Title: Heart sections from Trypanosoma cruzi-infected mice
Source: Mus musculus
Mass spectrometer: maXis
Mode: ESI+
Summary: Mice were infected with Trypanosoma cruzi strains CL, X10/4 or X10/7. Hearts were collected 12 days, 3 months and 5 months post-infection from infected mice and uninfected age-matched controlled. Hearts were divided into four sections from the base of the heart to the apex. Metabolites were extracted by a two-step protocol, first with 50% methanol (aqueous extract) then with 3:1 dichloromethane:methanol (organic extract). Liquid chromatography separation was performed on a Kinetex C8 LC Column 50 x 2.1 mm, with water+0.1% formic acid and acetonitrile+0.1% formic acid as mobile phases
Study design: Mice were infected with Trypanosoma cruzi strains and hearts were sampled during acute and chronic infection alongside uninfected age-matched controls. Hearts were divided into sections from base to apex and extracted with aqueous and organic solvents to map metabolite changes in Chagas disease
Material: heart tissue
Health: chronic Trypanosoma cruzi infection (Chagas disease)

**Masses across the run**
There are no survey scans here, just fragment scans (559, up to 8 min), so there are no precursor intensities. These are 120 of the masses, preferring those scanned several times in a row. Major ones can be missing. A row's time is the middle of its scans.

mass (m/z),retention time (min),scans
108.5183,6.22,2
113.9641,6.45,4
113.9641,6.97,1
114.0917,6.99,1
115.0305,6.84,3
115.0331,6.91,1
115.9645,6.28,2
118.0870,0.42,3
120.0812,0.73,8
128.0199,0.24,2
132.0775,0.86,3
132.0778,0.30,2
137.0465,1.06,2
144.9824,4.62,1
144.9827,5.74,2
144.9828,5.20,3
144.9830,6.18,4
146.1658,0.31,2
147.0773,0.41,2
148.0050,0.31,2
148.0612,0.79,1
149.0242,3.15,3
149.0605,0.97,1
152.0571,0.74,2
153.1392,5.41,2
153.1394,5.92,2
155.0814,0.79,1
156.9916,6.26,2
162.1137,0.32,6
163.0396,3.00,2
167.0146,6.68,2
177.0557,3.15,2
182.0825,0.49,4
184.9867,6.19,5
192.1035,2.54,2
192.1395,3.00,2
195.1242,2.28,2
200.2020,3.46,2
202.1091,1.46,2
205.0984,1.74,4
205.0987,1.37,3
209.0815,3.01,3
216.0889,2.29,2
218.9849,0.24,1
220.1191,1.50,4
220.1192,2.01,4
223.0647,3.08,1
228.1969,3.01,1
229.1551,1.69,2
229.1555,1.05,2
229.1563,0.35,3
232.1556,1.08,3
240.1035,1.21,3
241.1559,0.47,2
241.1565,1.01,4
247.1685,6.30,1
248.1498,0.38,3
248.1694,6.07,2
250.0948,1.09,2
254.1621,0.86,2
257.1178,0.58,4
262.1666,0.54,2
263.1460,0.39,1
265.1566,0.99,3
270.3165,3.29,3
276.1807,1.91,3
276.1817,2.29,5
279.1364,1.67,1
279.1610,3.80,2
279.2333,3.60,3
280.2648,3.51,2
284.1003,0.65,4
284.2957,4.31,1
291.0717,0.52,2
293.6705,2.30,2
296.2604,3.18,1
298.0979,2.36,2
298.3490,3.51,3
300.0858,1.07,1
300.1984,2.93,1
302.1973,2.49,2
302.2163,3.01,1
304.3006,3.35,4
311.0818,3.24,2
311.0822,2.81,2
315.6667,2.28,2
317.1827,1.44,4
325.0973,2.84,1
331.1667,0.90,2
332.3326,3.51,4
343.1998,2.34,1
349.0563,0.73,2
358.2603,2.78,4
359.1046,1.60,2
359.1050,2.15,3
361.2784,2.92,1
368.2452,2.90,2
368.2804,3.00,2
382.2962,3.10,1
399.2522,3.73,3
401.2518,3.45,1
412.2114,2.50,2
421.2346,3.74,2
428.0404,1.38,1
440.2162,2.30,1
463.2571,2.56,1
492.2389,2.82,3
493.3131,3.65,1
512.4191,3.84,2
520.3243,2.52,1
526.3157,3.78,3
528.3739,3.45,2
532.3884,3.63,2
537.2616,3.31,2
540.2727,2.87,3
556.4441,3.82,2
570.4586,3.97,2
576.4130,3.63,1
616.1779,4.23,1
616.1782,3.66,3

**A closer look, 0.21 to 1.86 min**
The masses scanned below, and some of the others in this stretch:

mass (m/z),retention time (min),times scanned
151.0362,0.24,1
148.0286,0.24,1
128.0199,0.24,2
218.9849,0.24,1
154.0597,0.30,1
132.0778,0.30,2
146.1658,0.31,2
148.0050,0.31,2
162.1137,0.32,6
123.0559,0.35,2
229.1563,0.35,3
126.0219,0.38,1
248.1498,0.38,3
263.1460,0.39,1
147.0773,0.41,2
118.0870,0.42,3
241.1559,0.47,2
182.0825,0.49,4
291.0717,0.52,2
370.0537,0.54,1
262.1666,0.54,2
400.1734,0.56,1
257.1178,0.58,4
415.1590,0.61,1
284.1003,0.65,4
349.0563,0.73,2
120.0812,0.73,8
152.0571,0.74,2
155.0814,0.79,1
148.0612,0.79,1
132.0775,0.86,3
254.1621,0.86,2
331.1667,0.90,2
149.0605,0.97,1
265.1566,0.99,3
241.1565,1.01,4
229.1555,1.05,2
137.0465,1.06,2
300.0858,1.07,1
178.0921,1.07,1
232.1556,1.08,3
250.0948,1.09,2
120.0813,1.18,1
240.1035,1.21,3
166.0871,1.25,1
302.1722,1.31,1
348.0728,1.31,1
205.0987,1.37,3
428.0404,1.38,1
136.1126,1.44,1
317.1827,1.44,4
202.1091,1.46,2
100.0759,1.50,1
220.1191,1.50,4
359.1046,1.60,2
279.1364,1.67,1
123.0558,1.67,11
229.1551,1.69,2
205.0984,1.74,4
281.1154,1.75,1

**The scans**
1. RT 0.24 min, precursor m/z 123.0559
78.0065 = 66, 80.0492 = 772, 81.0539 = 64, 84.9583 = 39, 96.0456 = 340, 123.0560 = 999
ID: Likely Nicotinamide, NC(=O)c1cccnc1 (C6H6N2O, [M+H]+). A better scan would help confirm this. Estimated probability 0.76.
Structure candidates for C6H6N2O [M+H]+, most likely first:
- Nicotinamide, NC(=O)c1cccnc1: 76%
- not listed: 24%
Peak assignments:
- 80.0492 = C5H6N+ loss of HNCO
- 96.0456 = C5H6NO+ loss of HCN
- 123.0560 = precursor

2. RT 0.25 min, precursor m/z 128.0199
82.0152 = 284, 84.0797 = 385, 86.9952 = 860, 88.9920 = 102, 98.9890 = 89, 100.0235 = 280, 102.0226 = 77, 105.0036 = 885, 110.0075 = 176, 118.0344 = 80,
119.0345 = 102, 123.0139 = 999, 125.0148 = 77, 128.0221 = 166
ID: Likely magnesium adduct ion: MgC3H6NO3+. Estimated probability 0.66.

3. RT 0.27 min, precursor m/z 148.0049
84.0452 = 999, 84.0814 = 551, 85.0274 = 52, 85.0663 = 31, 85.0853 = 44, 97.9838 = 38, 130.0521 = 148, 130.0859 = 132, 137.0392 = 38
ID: Likely Homocysteic acid, NC(CCS(=O)(=O)O)C(=O)O (C4H9NO5S, [M+H-2H2O]+). Estimated probability 0.87.
Structure candidates for C4H9NO5S [M+H-2H2O]+, most likely first:
- Homocysteic acid, NC(CCS(=O)(=O)O)C(=O)O: 87%
- not listed: 13%
Peak assignments:
- 84.0452 = C4H6NO+ loss of O2S
- 85.0274 = C4H5O2+ loss of HNOS

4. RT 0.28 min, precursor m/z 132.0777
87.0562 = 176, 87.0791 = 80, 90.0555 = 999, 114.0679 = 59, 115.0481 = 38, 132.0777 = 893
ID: Likely Creatine, CN(CC(=O)O)C(=N)N (C4H9N3O2, [M+H]+). Estimated probability 0.86. Likely class: Carboxylic acids and derivatives.
Structure candidates for C4H9N3O2 [M+H]+, most likely first:
- Creatine, CN(CC(=O)O)C(=N)N: 86%
- not listed: 14%
Peak assignments:
- 87.0562 = C3H7N2O+ loss of CH3NO
- 90.0555 = C3H8NO2+ loss of CH2N2
- 114.0679 = C4H8N3O+ loss of H2O
- 132.0777 = precursor

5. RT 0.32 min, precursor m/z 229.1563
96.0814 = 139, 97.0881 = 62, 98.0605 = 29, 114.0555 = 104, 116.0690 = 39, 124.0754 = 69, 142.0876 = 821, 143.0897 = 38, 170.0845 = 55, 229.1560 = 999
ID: [M]+ of C11H21N2O3; best candidate, uncertain: Tmap, CC(C(=O)N1CCCC1C(=O)[O-])[N+](C)(C)C. Estimated probability 0.68.
Structure candidates, most likely first:
- Tmap, CC(C(=O)N1CCCC1C(=O)[O-])[N+](C)(C)C as [M]+: 68%
- C[N+](C)(C)CCC(=O)N1CCCC1C(=O)O as [M]+ (in silico): 3%
- not listed: 29%
Peak assignments:
- 96.0814 = C6H10N+ loss of C5H11NO3
- 114.0555 = C5H8NO2+ loss of C6H13NO
- 124.0754 = C7H10NO+ loss of C4H11NO2
- 142.0876 = C7H12NO2+ loss of C4H9NO
- 229.1560 = precursor

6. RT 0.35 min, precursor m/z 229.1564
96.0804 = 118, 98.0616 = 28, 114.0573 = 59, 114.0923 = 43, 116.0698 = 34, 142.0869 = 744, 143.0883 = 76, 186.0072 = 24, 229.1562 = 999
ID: [M]+ of C11H21N2O3; best candidate, uncertain: Tmap, CC(C(=O)N1CCCC1C(=O)[O-])[N+](C)(C)C. Estimated probability 0.67.
Structure candidates, most likely first:
- Tmap, CC(C(=O)N1CCCC1C(=O)[O-])[N+](C)(C)C as [M]+: 67%
- C[N+](C)(C)CCC(=O)N1CCCC1C(=O)O as [M]+ (in silico): 3%
- not listed: 30%
Peak assignments:
- 96.0804 = C6H10N+ loss of C5H11NO3
- 114.0923 = C6H12NO+ loss of C5H9NO2
- 116.0698 = C5H10NO2+ loss of C6H11NO
- 142.0869 = C7H12NO2+ loss of C4H9NO
- 229.1562 = precursor

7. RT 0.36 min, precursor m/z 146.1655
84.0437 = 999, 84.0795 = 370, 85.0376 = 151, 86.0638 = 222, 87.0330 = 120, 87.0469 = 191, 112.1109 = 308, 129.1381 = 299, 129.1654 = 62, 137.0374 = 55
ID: Ion formula probably C7H20N3+. Much of the strong signal is not assigned to this ion.

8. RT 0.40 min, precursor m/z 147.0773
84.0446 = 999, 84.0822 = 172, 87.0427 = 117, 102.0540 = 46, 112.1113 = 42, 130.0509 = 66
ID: Likely Glutamine, NC(=O)CCC(N)C(=O)O (C5H10N2O3, [M+H]+). Estimated probability 0.86. Likely class: Carboxylic acids and derivatives.
Structure candidates for C5H10N2O3 [M+H]+, most likely first:
- Glutamine, NC(=O)CCC(N)C(=O)O: 86%
- not listed: 14%
Peak assignments:
- 84.0446 = C4H6NO+ loss of CH5NO2
- 87.0427 = C4H7O2+ loss of CH4N2O
- 102.0540 = C4H8NO2+ loss of CH3NO
- 130.0509 = C5H8NO3+ loss of NH3

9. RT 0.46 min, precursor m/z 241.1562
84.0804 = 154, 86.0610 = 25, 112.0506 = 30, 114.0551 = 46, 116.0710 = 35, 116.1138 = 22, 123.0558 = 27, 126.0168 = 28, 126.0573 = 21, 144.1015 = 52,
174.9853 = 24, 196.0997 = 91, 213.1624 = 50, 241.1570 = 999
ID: Ion C12H21N2O3+, likely [M+H]+ of C12H20N2O3; structure open. A better scan would help confirm this. Estimated probability 0.74.
Peak assignments:
- 84.0804 = C5H10N+ loss of C7H11NO3
- 86.0610 = C4H8NO+ loss of C8H13NO2
- 114.0551 = C5H8NO2+ loss of C7H13NO
- 116.0710 = C5H10NO2+ loss of C7H11NO
- 123.0558 = C6H7N2O+ loss of C6H14O2
- 144.1015 = C7H14NO2+ loss of C5H7NO
- 241.1570 = precursor

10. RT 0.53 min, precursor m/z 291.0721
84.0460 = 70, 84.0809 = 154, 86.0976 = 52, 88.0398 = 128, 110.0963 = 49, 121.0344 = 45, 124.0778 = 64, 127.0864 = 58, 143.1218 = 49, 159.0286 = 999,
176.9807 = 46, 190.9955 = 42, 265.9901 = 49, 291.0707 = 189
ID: [M+Na]+ of C10H12N4O5; best candidate, uncertain: Inosine, O=c1nc[nH]c2c1ncn2C1OC(CO)C(O)C1O. A better scan would help confirm this. Estimated probability 0.62.
Structure candidates for C10H12N4O5 [M+Na]+, most likely first:
- Inosine, O=c1nc[nH]c2c1ncn2C1OC(CO)C(O)C1O: 62%
- Allopurinol riboside, OCC1OC(n2ncc3c(O)ncnc32)C(O)C1O: 3%
- not listed: 35%
Peak assignments:
- 84.0460 = C4H6NO+
- 84.0809 = C5H10N+
- 88.0398 = C3H6NO2+
- 110.0963 = C7H12N+ loss of C3N3NaO5
- 127.0864 = C6H11N2O+ loss of C4HN2NaO4
- 190.9955 = C7H4NaO5+ loss of C3H8N4
- 291.0707 = precursor

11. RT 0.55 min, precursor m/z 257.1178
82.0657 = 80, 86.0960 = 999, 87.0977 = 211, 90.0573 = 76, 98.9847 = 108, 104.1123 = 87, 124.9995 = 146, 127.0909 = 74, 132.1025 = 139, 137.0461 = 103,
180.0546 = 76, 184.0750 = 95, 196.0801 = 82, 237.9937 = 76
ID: By mass alone: 86.0960 C5H12N+, 82.0657 C5H8N+. Formula: undetermined. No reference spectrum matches.

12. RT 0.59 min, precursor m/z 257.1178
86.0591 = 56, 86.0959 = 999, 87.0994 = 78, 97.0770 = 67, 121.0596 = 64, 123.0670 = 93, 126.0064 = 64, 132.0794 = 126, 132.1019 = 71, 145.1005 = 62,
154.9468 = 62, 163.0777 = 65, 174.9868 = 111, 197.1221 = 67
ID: By mass alone: 97.0770 C5H9N2+, 86.0959 C5H12N+, 86.0591 C4H8NO+. Commonly read as 86.0959 (leucine or isoleucine immonium), though other structures fit. Formula: undetermined. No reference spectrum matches.

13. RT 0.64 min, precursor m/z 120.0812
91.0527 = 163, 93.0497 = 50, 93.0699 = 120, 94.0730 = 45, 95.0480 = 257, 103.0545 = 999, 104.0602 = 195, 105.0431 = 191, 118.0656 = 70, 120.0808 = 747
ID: Ion formula C8H10N+; adduct and structure open. A better scan would help confirm this. Estimated probability 0.98.
Peak assignments:
- 91.0527 = C7H7+ loss of CH3N
- 93.0699 = C7H9+ loss of HCN
- 103.0545 = C8H7+ loss of NH3
- 120.0808 = precursor

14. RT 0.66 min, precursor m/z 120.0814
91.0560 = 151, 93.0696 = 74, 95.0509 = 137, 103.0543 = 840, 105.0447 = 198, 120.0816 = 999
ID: Ion formula C8H10N+; adduct and structure open. A better scan would help confirm this. Estimated probability 0.98.
Peak assignments:
- 93.0696 = C7H9+ loss of HCN
- 103.0543 = C8H7+ loss of NH3
- 120.0816 = precursor

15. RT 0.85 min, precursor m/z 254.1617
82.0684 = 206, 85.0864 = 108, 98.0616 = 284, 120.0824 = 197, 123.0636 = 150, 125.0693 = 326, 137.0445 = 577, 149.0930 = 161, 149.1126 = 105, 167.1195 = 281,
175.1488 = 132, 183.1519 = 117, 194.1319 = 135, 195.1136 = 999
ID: By mass alone: 167.1195 C9H15N2O+. Formula: undetermined. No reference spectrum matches.

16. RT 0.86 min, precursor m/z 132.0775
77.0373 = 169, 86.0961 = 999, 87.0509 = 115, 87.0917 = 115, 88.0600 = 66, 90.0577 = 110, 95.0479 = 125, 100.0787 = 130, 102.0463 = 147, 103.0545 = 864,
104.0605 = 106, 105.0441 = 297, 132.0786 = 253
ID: Ion formula C4H10N3O2+; adduct and structure open. A better scan would help confirm this. Much of the strong signal is not assigned to this ion.

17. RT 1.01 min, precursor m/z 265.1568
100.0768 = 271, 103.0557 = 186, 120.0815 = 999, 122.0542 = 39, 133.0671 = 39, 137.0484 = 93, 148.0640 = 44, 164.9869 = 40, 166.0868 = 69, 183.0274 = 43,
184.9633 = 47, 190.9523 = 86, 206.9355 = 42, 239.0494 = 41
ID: Ion C14H21N2O3+, likely [M+H]+ of C14H20N2O3; structure open. Estimated probability 0.78. Likely class: Carboxylic acids and derivatives.
Peak assignments:
- 100.0768 = C5H10NO+ loss of C9H11NO2
- 103.0557 = C8H7+ loss of C6H14N2O3
- 120.0815 = C8H10N+ loss of C6H11NO3
- 166.0868 = C9H12NO2+ loss of C5H9NO

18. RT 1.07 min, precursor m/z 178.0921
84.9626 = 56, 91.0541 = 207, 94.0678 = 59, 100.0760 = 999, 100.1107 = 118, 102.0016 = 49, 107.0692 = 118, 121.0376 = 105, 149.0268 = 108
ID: By mass alone: 107.0692 C4H11O3+. Formula: undetermined. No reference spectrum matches.

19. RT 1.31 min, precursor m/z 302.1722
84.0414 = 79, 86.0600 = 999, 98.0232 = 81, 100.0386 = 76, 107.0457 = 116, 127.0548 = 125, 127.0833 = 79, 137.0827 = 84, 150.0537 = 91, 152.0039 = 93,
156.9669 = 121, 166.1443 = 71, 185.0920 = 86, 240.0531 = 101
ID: By mass alone: 86.0600 C4H8NO+. Formula: undetermined. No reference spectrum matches.

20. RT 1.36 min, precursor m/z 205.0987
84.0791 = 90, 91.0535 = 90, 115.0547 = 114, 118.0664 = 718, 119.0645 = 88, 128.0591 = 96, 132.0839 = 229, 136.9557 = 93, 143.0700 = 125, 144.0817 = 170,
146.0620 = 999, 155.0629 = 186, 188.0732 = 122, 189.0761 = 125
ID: Ion formula C11H13N2O2+; adduct and structure open. A better scan would help confirm this. Much of the strong signal is not assigned to this ion.

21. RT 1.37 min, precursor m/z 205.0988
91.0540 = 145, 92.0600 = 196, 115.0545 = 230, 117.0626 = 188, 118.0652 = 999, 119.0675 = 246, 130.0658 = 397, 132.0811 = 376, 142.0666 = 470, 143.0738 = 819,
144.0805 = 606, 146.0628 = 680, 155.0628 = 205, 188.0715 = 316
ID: [M+H]+ of C11H12N2O2; best candidate, uncertain: Tryptophan, NC(Cc1c[nH]c2ccccc12)C(=O)O. Estimated probability 0.70. Likely class: Indoles and derivatives.
Structure candidates for C11H12N2O2 [M+H]+, most likely first:
- Tryptophan, NC(Cc1c[nH]c2ccccc12)C(=O)O: 70%
- not listed: 30%
Peak assignments:
- 91.0540 = C7H7+ loss of C4H6N2O2
- 115.0545 = C9H7+ loss of C2H6N2O2
- 118.0652 = C8H8N+ loss of C3H5NO2
- 130.0658 = C9H8N+ loss of C2H5NO2
- 132.0811 = C9H10N+ loss of C2H3NO2
- 142.0666 = C10H8N+ loss of CH5NO2
- 144.0805 = C10H10N+ loss of CH3NO2
- 188.0715 = C11H10NO2+ loss of NH3

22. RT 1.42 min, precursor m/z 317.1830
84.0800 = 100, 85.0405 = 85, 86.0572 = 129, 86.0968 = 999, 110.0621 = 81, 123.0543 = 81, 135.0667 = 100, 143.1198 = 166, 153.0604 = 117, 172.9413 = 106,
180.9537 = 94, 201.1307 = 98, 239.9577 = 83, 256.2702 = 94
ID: By mass alone: 86.0968 C5H12N+, 85.0405 C3H5N2O+, 84.0800 C5H10N+. Commonly read as 86.0968 (leucine or isoleucine immonium), though other structures fit. Formula: undetermined. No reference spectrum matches.

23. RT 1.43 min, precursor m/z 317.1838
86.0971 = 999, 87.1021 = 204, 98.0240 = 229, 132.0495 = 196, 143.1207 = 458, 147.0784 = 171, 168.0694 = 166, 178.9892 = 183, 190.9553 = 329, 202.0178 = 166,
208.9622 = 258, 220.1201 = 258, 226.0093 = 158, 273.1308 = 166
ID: By mass alone: 98.0240 C4H4NO2+, 86.0971 C5H12N+. Commonly read as 86.0971 (leucine or isoleucine immonium), though other structures fit. Formula: undetermined. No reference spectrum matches.

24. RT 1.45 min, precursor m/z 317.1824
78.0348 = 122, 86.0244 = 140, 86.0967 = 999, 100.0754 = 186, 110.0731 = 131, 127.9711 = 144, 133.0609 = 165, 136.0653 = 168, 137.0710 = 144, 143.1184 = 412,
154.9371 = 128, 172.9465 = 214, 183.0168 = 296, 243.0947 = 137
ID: By mass alone: 86.0967 C5H12N+, 86.0244 C3H4NO2+, 78.0348 C5H4N+. Commonly read as 86.0967 (leucine or isoleucine immonium), though other structures fit. Formula: undetermined. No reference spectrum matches.

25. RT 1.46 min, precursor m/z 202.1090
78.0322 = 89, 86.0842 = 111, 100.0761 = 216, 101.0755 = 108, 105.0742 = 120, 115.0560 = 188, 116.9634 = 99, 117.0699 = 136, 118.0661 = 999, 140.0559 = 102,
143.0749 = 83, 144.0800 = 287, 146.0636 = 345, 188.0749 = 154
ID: Ion formula probably C9H16NO4+. A better scan would help confirm this. Much of the strong signal is not assigned to this ion.

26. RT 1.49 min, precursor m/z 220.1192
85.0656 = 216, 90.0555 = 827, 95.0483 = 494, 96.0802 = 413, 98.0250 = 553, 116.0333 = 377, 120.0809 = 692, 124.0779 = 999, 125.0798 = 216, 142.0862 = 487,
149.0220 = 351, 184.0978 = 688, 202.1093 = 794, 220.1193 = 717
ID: Ion formula C9H18NO5+; adduct and structure open. Estimated probability 0.99.
Peak assignments:
- 85.0656 = C5H9O+ loss of C4H9NO4
- 90.0555 = C3H8NO2+ loss of C6H10O3
- 95.0483 = C6H7O+
- 96.0802 = C6H10N+ loss of C3H8O5
- 98.0250 = C4H4NO2+
- 116.0333 = C4H6NO3+ loss of C5H12O2
- 120.0809 = C8H10N+
- 142.0862 = C7H12NO2+ loss of C2H6O3
- 184.0978 = C9H14NO3+ loss of 2 H2O
- 202.1093 = C9H16NO4+ loss of H2O
- 220.1193 = precursor

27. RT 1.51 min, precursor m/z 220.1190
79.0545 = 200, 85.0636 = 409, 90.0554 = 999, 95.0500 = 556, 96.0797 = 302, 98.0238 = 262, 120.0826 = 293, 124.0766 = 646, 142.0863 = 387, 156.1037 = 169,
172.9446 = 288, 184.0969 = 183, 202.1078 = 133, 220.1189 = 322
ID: Likely pantothenic acid, CC(C)(CO)C(O)C(=O)NCCC(=O)O (C9H17NO5, [M+H]+). Estimated probability 0.78.
Structure candidates for C9H17NO5 [M+H]+, most likely first:
- pantothenic acid, CC(C)(CO)C(O)C(=O)NCCC(=O)O: 78%
- 3-[(2,4-dihydroxy-4-methylpentanoyl)amino]propanoic acid, CC(C)(O)CC(O)C(=O)NCCC(=O)O: 4%
- not listed: 18%
Peak assignments:
- 79.0545 = C6H7+
- 85.0636 = C5H9O+ loss of C4H9NO4
- 90.0554 = C3H8NO2+ loss of C6H10O3
- 95.0500 = C6H7O+
- 96.0797 = C6H10N+ loss of C3H8O5
- 98.0238 = C4H4NO2+
- 124.0766 = C7H10NO+
- 142.0863 = C7H12NO2+ loss of C2H6O3
- 156.1037 = C8H14NO2+ loss of CH2O2 + H2O
- 184.0969 = C9H14NO3+ loss of 2 H2O
- 202.1078 = C9H16NO4+ loss of H2O
- 220.1189 = precursor

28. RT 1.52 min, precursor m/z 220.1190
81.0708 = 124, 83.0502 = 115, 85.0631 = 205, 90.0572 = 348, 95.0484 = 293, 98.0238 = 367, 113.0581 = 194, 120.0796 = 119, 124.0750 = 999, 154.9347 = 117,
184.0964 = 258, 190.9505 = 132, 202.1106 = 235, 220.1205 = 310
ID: Likely pantothenic acid, CC(C)(CO)C(O)C(=O)NCCC(=O)O (C9H17NO5, [M+H]+). Estimated probability 0.89. Likely class: Organooxygen compounds.
Structure candidates for C9H17NO5 [M+H]+, most likely first:
- pantothenic acid, CC(C)(CO)C(O)C(=O)NCCC(=O)O: 89%
- not listed: 11%
Peak assignments:
- 81.0708 = C6H9+ loss of C3H9NO5
- 83.0502 = C5H7O+ loss of C4H11NO4
- 95.0484 = C6H7O+
- 98.0238 = C4H4NO2+
- 120.0796 = C8H10N+
- 124.0750 = C7H10NO+
- 184.0964 = C9H14NO3+ loss of 2 H2O
- 220.1205 = precursor

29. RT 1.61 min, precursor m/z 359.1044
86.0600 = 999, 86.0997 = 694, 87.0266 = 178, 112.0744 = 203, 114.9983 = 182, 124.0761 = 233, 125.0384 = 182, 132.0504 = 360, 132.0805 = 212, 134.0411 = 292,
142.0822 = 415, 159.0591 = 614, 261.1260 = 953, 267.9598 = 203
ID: Ion C11H24N2O7PS+, likely [M+H]+ of C11H23N2O7PS; structure open. Estimated probability 0.89.
Structure candidates for C11H23N2O7PS [M+H]+, most likely first:
- Phosphopantetheine, CC(C)(COP(=O)(O)O)C(O)C(=O)NCCC(=O)NCCS: 47%
- 4'-Phosphopantetheine, CC(C)(COO[PH](=O)O)C(O)C(=O)NCCC(=O)NCCS: 5%
- not listed: 48%
Peak assignments:
- 86.0600 = C4H8NO+
- 87.0266 = C4H7S+
- 112.0744 = C6H10NO+
- 124.0761 = C7H10NO+
- 132.0805 = C9H10N+
- 159.0591 = C6H11N2OS+
- 261.1260 = C11H21N2O3S+ loss of H3PO4

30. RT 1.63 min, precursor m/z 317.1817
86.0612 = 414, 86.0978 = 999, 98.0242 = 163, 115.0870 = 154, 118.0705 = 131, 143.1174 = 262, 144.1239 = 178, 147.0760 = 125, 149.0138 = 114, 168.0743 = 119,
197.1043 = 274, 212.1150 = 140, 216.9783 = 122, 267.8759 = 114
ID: By mass alone: 115.0870 C5H11N2O+, 98.0242 C4H4NO2+, 86.0978 C5H12N+, 86.0612 C4H8NO+. Commonly read as 86.0978 (leucine or isoleucine immonium), though other structures fit. Formula: undetermined. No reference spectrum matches.

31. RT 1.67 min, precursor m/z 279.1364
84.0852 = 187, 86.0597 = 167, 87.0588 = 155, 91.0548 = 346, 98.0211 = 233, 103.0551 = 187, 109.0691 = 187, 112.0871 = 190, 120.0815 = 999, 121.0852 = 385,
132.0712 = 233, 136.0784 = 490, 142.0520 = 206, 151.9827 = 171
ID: By mass alone: 120.0815 C8H10N+, 103.0551 C8H7+, 91.0548 C7H7+, 86.0597 C4H8NO+. Commonly read as 120.0815 (phenylalanine immonium), 91.0548 (benzyl or tropylium), though other structures fit. Formula: undetermined. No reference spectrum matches.

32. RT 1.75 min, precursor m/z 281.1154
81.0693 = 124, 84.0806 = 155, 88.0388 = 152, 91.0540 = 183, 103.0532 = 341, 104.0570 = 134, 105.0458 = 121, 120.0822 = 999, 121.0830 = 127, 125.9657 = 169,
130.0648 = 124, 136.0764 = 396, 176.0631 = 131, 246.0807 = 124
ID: Ion formula probably C13H17N2O5+. Estimated probability 0.58. Likely class: Carboxylic acids and derivatives.
Structure candidates for C13H16N2O5 [M+H]+, most likely first:
- H-phe-asp-oh, NC(Cc1ccccc1)C(=O)NC(CC(=O)O)C(=O)O: 31%
- Asp-Phe, NC(CC(=O)O)C(=O)NC(Cc1ccccc1)C(=O)O: 6%
- not listed: 63%
Peak assignments:
- 81.0693 = C6H9+
- 84.0806 = C5H10N+ loss of C8H7NO5
- 88.0388 = C3H6NO2+ loss of C10H11NO3
- 91.0540 = C7H7+ loss of C6H10N2O5
- 103.0532 = C8H7+ loss of C5H10N2O5
- 105.0458 = C6H5N2+ loss of C7H12O5
- 120.0822 = C8H10N+ loss of C5H7NO5
- 130.0648 = C9H8N+ loss of C4H9NO5
- 136.0764 = C8H10NO+ loss of C5H7NO4

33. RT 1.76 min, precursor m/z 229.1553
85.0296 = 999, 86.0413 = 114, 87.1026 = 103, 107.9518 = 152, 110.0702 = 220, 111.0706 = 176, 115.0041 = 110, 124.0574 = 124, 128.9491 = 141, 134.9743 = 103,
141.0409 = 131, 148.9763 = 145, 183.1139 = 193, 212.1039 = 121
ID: Precursor loses C2H6O to 183.1139. By mass alone: 85.0296 C4H5O2+. Formula: undetermined. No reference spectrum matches.

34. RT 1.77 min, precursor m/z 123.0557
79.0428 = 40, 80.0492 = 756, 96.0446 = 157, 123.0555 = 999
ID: Likely Nicotinamide, NC(=O)c1cccnc1 (C6H6N2O, [M+H]+). Estimated probability 0.89. Likely class: Pyridines and derivatives.
Structure candidates for C6H6N2O [M+H]+, most likely first:
- Nicotinamide, NC(=O)c1cccnc1: 89%
- not listed: 11%
Peak assignments:
- 80.0492 = C5H6N+ loss of HNCO
- 96.0446 = C5H6NO+ loss of HCN
- 123.0555 = precursor

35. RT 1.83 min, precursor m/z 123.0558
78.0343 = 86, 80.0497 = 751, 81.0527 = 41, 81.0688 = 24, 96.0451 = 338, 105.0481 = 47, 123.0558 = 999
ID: C6H6N2O, seen as [M+H]+; assigned to Nicotinamide, NC(=O)c1cccnc1. Estimated probability 0.90. Likely class: Pyridines and derivatives.
Structure candidates for C6H6N2O [M+H]+, most likely first:
- Nicotinamide, NC(=O)c1cccnc1: 90%
- not listed: 10%
Peak assignments:
- 78.0343 = C5H4N+ loss of CH3NO
- 80.0497 = C5H6N+ loss of HNCO
- 96.0451 = C5H6NO+ loss of HCN
- 123.0558 = precursor

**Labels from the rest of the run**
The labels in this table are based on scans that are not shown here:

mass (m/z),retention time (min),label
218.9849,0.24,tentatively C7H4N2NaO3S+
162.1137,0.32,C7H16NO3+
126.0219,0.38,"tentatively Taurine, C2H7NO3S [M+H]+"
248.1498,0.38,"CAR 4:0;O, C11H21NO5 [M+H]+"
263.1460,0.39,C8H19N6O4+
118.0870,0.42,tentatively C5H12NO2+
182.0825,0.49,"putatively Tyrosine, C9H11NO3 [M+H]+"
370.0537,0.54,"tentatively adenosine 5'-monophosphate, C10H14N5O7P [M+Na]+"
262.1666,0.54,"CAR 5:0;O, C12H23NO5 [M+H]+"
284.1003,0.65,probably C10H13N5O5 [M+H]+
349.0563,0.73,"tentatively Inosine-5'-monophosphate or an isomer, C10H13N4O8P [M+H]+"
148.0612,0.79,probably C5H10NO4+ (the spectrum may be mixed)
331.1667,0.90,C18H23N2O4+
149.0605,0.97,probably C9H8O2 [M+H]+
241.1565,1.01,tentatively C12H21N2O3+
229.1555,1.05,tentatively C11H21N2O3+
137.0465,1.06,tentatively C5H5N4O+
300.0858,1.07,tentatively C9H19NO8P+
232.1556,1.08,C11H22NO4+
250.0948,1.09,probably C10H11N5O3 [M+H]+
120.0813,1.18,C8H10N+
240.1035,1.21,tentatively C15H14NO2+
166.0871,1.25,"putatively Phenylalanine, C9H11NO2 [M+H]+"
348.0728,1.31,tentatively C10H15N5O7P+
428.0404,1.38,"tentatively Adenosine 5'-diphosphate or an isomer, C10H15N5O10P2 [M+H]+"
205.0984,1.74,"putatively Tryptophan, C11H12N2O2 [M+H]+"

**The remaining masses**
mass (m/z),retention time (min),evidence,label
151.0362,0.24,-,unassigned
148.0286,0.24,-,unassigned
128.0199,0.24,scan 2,probably a magnesium adduct ion
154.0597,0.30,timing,probably [M+Na]+ of the molecule that gives 132.0778 (likely Creatine)
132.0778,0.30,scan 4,"likely Creatine, C4H9N3O2 [M+H]+"
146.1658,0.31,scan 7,tentatively C7H20N3+ (the spectrum may be mixed)
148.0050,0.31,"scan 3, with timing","likely Homocysteic acid, C4H9NO5S [M+H-2H2O]+, though it may just be [M+Na]+ of the molecule that gives 126.0219 (tentatively Taurine)"
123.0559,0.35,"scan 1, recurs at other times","likely Nicotinamide, C6H6N2O [M+H]+ (perhaps background, or a peak's tail)"
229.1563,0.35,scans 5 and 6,"tentatively Tmap, C11H21N2O3 [M]+"
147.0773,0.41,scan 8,"likely Glutamine, C5H10N2O3 [M+H]+"
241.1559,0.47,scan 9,probably C12H20N2O3 [M+H]+
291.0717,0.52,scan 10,"tentatively Inosine, C10H12N4O5 [M+Na]+"
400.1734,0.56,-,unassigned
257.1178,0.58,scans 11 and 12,unassigned
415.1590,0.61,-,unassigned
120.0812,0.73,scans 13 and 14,probably C8H10N+
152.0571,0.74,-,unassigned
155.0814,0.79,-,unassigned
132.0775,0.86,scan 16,probably C4H10N3O2+ (the spectrum may be mixed)
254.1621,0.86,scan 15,unassigned
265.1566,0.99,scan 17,probably C14H20N2O3 [M+H]+
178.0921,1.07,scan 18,unassigned
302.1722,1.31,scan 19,unassigned
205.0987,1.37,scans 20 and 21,"tentatively Tryptophan, C11H12N2O2 [M+H]+"
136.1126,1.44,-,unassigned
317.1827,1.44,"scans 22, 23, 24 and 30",unassigned
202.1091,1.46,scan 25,tentatively C9H16NO4+ (the spectrum may be mixed)
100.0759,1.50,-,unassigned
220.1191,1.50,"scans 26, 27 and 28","likely pantothenic acid, C9H17NO5 [M+H]+"
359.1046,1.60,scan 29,probably C11H23N2O7PS [M+H]+
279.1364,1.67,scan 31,unassigned
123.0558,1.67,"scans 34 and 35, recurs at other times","likely Nicotinamide, C6H6N2O [M+H]+ (perhaps background, or a peak's tail)"
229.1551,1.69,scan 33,unassigned
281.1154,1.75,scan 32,tentatively C13H17N2O5+

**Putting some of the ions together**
- At 0.30 min, 2 masses probably come from one molecule, likely Creatine (C4H9N3O2): 132.0778 [M+H]+ and 154.0597 [M+Na]+.